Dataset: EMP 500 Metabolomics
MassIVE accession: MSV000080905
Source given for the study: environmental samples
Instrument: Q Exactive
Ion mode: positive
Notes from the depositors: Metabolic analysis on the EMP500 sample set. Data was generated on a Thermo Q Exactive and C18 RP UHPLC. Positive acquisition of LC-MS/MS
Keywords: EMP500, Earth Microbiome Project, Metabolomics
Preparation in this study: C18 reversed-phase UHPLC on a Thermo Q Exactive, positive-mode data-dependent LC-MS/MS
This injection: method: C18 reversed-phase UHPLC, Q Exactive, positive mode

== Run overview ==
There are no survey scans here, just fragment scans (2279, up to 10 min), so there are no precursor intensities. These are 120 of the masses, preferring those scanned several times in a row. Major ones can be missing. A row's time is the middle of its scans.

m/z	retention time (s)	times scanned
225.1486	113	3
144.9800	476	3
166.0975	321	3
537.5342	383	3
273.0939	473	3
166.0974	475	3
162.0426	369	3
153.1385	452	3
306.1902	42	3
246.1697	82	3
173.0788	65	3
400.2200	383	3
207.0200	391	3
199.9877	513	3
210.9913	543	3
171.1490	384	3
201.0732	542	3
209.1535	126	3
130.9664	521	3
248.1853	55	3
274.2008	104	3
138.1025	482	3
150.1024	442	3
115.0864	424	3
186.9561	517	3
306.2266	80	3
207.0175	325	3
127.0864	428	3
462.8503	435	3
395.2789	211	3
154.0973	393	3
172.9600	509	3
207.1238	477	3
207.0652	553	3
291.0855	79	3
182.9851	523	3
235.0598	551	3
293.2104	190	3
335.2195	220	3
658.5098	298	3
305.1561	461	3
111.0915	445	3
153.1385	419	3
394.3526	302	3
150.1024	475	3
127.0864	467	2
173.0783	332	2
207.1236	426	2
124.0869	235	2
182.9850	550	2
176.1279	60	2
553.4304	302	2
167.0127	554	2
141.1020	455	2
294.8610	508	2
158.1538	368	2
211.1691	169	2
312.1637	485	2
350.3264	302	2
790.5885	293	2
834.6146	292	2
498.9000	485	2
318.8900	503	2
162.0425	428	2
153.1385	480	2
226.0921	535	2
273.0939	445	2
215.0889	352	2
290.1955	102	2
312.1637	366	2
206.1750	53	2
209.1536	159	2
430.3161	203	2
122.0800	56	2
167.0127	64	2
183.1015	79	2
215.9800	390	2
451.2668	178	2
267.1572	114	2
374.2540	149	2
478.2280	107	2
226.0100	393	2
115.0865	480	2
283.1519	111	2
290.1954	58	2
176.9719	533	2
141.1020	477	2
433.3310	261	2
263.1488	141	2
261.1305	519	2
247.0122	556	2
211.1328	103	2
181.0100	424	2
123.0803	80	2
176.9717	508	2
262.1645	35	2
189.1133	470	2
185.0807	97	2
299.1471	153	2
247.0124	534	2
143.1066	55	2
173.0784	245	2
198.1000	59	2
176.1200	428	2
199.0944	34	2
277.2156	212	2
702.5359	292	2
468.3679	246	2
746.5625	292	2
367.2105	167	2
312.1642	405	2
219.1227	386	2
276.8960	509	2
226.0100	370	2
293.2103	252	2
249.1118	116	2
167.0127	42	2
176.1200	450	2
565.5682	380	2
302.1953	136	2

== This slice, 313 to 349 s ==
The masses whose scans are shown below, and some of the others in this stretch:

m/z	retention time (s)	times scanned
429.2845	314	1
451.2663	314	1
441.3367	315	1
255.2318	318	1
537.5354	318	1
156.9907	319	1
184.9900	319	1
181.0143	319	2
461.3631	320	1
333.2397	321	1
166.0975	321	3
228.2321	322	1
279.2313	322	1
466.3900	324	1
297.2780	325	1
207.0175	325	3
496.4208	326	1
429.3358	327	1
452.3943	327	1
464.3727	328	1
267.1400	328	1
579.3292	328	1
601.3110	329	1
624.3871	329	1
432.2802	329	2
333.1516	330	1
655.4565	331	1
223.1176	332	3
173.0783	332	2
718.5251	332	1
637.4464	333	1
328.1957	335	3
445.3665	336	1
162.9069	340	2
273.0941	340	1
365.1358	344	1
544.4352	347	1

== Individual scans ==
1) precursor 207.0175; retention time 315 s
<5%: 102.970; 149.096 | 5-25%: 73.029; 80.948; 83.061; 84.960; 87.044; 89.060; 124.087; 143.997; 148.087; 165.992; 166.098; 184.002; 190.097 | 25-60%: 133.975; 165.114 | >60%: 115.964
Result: By mass alone: 87.044 C4H7O2+, 83.061 C4H7N2+, 73.029 C3H5O2+. No confident formula. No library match.

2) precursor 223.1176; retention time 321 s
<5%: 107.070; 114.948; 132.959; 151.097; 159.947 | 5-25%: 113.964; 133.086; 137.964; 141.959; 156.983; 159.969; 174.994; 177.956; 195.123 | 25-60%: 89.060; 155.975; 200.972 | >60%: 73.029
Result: Losses from the precursor: CO to 195.123. Assigned ions: 195.123 C8H19O5+, 133.086 C6H13O3+, 89.060 C4H9O2+, 73.029 C3H5O2+. [M+H]+ of C9H18O6; best candidate, uncertain: 2-[2-[2-(2-hydroxyethoxy)ethoxy]ethoxy]ethyl formate, O=COCCOCCOCCOCCO. Likely class: Carboxylic acids and derivatives.
Candidates for C9H18O6 [M+H]+, with the chance of each:
- 2-[2-[2-(2-hydroxyethoxy)ethoxy]ethoxy]ethyl formate, O=COCCOCCOCCOCCO, p=51%
- none of these, p=49%

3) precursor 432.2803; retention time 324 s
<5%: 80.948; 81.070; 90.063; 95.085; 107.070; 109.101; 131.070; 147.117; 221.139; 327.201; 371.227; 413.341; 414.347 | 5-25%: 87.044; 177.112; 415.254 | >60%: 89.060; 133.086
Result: Losses from the precursor: NH3 to 415.254. Assigned ions: 133.086 C6H13O3+, 89.060 C4H9O2+. Likely Nonaethylene glycol, OCCOCCOCCOCCOCCOCCOCCOCCOCCO (C18H38O10, [M+NH4]+). Likely class: Organooxygen compounds.
Candidates for C18H38O10 [M+NH4]+, with the chance of each:
- Nonaethylene glycol, OCCOCCOCCOCCOCCOCCOCCOCCOCCO, p=87%
- none of these, p=13%

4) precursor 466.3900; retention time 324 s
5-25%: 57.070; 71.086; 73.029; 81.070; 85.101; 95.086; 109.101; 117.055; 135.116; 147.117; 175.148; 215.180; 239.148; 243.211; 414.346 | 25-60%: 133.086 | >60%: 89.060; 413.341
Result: Fragments: 413.341 C28H45O2+, 117.055 C5H9O3+, 95.086 C7H11+, 85.101 C6H13+, 71.086 C5H11+, 57.070 C4H9+. C28H52NO4+; most likely C28H48O4 as [M+NH4]+. No structure assigned. Likely class: Steroids and steroid derivatives.
Candidates for C28H48O4 [M+NH4]+, with the chance of each:
- CC(CCCCCCC(=O)O)C1CCC2C3CCC4CC(O)CCC4(C)C3CC(O)C12C, p=10%
- none of these, p=90%

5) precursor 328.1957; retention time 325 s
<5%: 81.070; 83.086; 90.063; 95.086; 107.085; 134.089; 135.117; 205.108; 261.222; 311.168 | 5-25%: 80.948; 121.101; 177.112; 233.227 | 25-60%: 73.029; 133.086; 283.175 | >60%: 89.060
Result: Losses from the precursor: CH3NO to 283.175. Assigned ions: 133.086 C6H13O3+, 89.060 C4H9O2+. Likely O=COCCOCCOCCOCCOCCOCCO (C13H26O8, [M+NH4]+). Likely class: Carboxylic acids and derivatives.
Candidates for C13H26O8 [M+NH4]+, with the chance of each:
- O=COCCOCCOCCOCCOCCOCCO, p=74%
- none of these, p=26%

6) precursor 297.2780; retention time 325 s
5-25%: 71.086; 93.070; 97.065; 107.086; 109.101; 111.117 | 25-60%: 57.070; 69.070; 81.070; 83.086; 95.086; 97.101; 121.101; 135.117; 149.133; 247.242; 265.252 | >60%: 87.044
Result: Losses from the precursor: CH4O to 265.252. Tentatively the lipid FA 18:1 methyl ester (C19H36O2, [M+H]+).

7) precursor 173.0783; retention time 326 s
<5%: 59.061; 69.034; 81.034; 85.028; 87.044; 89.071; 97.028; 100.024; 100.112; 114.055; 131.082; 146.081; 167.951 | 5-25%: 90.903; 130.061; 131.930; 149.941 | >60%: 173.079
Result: Ion formula probably C6H14NaO4+. This ion alone may not settle the call.

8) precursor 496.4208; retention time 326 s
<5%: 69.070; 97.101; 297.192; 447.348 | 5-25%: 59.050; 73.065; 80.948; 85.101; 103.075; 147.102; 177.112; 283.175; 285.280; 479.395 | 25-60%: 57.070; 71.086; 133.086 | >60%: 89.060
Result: Assigned ions: 283.175 C12H27O7+, 103.075 C5H11O2+, 85.101 C6H13+, 71.086 C5H11+, 59.050 C3H7O+, 57.070 C4H9+. [M+NH4]+ of C26H54O7; a weak lead is 3,6,9,12,15,18-Hexaoxadotriacontan-1-ol, CCCCCCCCCCCCCCOCCOCCOCCOCCOCCOCCO or something close to it. Likely class: Organooxygen compounds.

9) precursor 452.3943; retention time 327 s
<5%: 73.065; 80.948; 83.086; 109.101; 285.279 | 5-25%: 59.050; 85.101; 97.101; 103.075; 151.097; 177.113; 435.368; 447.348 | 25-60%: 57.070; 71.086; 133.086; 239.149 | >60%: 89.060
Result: Losses from the precursor: NH3 to 435.368. Fragment formulas: 239.149 C10H23O6+, 85.101 C6H13+, 71.086 C5H11+, 57.070 C4H9+. [M+NH4]+ of C24H50O6; a weak lead is CCCCCCCCCCCCCCOCCOCCOCCOCCOCCO or something close to it. Likely class: Organooxygen compounds.

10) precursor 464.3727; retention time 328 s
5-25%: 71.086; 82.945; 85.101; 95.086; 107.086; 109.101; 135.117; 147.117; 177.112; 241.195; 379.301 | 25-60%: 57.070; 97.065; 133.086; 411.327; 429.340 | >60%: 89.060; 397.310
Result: Assigned ions: 397.310 C27H41O2+, 57.070 C4H9+. C28H50NO4+; most likely C28H46O4 as [M+NH4]+. No structure assigned. Likely class: Steroids and steroid derivatives.

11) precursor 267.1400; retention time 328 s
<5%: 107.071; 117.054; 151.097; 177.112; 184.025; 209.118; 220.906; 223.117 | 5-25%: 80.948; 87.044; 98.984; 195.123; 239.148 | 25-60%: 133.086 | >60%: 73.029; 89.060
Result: By mass alone: 89.060 C4H9O2+, 87.044 C4H7O2+, 73.029 C3H5O2+. No confident formula. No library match.

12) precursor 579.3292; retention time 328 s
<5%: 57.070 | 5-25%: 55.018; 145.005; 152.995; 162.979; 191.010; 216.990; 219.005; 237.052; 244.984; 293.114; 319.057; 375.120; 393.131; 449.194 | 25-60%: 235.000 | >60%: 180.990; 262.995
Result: Assigned ions: 262.995 C8H8O8P+, 180.990 C4H6O6P+. Ion formula probably C28H52O10P+.

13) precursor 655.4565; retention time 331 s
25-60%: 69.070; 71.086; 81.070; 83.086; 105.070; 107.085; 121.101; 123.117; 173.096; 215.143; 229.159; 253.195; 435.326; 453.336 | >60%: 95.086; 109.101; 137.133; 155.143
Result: Assigned ions: 155.143 C10H19O+, 95.086 C7H11+. Ion formula probably C40H63O7+.

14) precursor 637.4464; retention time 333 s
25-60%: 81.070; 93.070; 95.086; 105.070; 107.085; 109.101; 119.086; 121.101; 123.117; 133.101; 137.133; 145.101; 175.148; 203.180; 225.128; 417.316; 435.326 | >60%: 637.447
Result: Fragment formulas: 119.086 C9H11+, 107.085 C8H11+, 105.070 C8H9+, 95.086 C7H11+. Ion formula probably C40H61O6+.

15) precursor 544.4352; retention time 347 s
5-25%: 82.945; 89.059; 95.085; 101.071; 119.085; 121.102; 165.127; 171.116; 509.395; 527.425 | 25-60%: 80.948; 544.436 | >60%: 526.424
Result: Losses from the precursor: H2O to 526.424. Fragment formulas: 526.424 C34H56NO3+, 171.116 C13H15+, 165.127 C11H17O+, 121.102 C9H13+, 119.085 C9H11+, 95.085 C7H11+. Ion formula probably C34H58NO4+.
Candidates for C34H57NO4 [M+H]+, with the chance of each:
- CCC(=O)N(CC1CC(C)C2C(O1)C(O)C1(C)C3CCC4C(C)(C)C(O)CCC45CC35CCC21C)C(C)(C)C, p=16%
- CC(C)CCCC(C)C1CCC2C1CCC1C2CC=C2CC(OC(=O)CNC(=O)CCC(C)(C)O)CCC21C, p=5%
- none of these, p=79%

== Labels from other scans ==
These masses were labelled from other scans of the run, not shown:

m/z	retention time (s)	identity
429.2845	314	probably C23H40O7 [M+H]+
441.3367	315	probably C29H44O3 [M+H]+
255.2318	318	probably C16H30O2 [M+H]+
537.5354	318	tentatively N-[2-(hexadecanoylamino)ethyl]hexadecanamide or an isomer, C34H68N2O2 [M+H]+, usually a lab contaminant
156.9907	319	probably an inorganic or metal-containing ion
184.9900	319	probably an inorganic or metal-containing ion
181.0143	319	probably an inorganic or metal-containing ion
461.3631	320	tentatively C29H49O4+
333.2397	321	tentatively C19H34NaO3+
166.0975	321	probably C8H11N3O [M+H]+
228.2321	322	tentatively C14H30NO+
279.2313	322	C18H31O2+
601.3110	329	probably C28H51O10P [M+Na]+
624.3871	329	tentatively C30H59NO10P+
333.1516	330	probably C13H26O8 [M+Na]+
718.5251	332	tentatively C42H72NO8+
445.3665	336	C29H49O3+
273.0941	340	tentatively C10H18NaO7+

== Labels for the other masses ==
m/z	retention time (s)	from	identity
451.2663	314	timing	probably [M+Na]+ of the molecule that gives 429.2845 (C23H40O7)
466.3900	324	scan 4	probably C28H48O4 [M+NH4]+
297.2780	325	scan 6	tentatively FA 18:1 methyl ester, C19H36O2 [M+H]+
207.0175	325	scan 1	no label
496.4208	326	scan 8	tentatively 3,6,9,12,15,18-Hexaoxadotriacontan-1-ol or an isomer, C26H54O7 [M+NH4]+, usually a lab contaminant
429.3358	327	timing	probably [M+H-H2O]+ of the molecule that gives 464.3727 (C28H46O4)
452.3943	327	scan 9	tentatively CCCCCCCCCCCCCCOCCOCCOCCOCCOCCO or an isomer, C24H50O6 [M+NH4]+, usually a lab contaminant
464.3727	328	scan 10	probably C28H46O4 [M+NH4]+
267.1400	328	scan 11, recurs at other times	no label (perhaps background, or a peak's tail)
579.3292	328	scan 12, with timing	probably [M+H]+ of the molecule that gives 601.3110 (C28H51O10P)
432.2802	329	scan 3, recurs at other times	likely Nonaethylene glycol, C18H38O10 [M+NH4]+, usually a lab contaminant (perhaps background, or a peak's tail)
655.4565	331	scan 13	tentatively C40H63O7+
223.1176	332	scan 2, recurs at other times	tentatively 2-[2-[2-(2-hydroxyethoxy)ethoxy]ethoxy]ethyl formate, C9H18O6 [M+H]+, usually a lab contaminant (perhaps background, or a peak's tail)
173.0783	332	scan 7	tentatively C6H14NaO4+
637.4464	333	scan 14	tentatively C40H61O6+
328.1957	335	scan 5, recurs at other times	likely O=COCCOCCOCCOCCOCCOCCO, C13H26O8 [M+NH4]+, usually a lab contaminant (perhaps background, or a peak's tail)
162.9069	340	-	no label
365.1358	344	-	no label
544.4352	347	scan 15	tentatively C34H58NO4+

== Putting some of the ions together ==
- At 314 s, 2 masses probably come from one molecule, C23H40O7: 429.2845 [M+H]+ and 451.2663 [M+Na]+.
- At 328 s, 2 masses probably come from one molecule, C28H46O4: 464.3727 [M+NH4]+ and 429.3358 [M+H-H2O]+.
- At 329 s, 2 masses probably come from one molecule, C28H51O10P: 601.3110 [M+Na]+ and 579.3292 [M+H]+.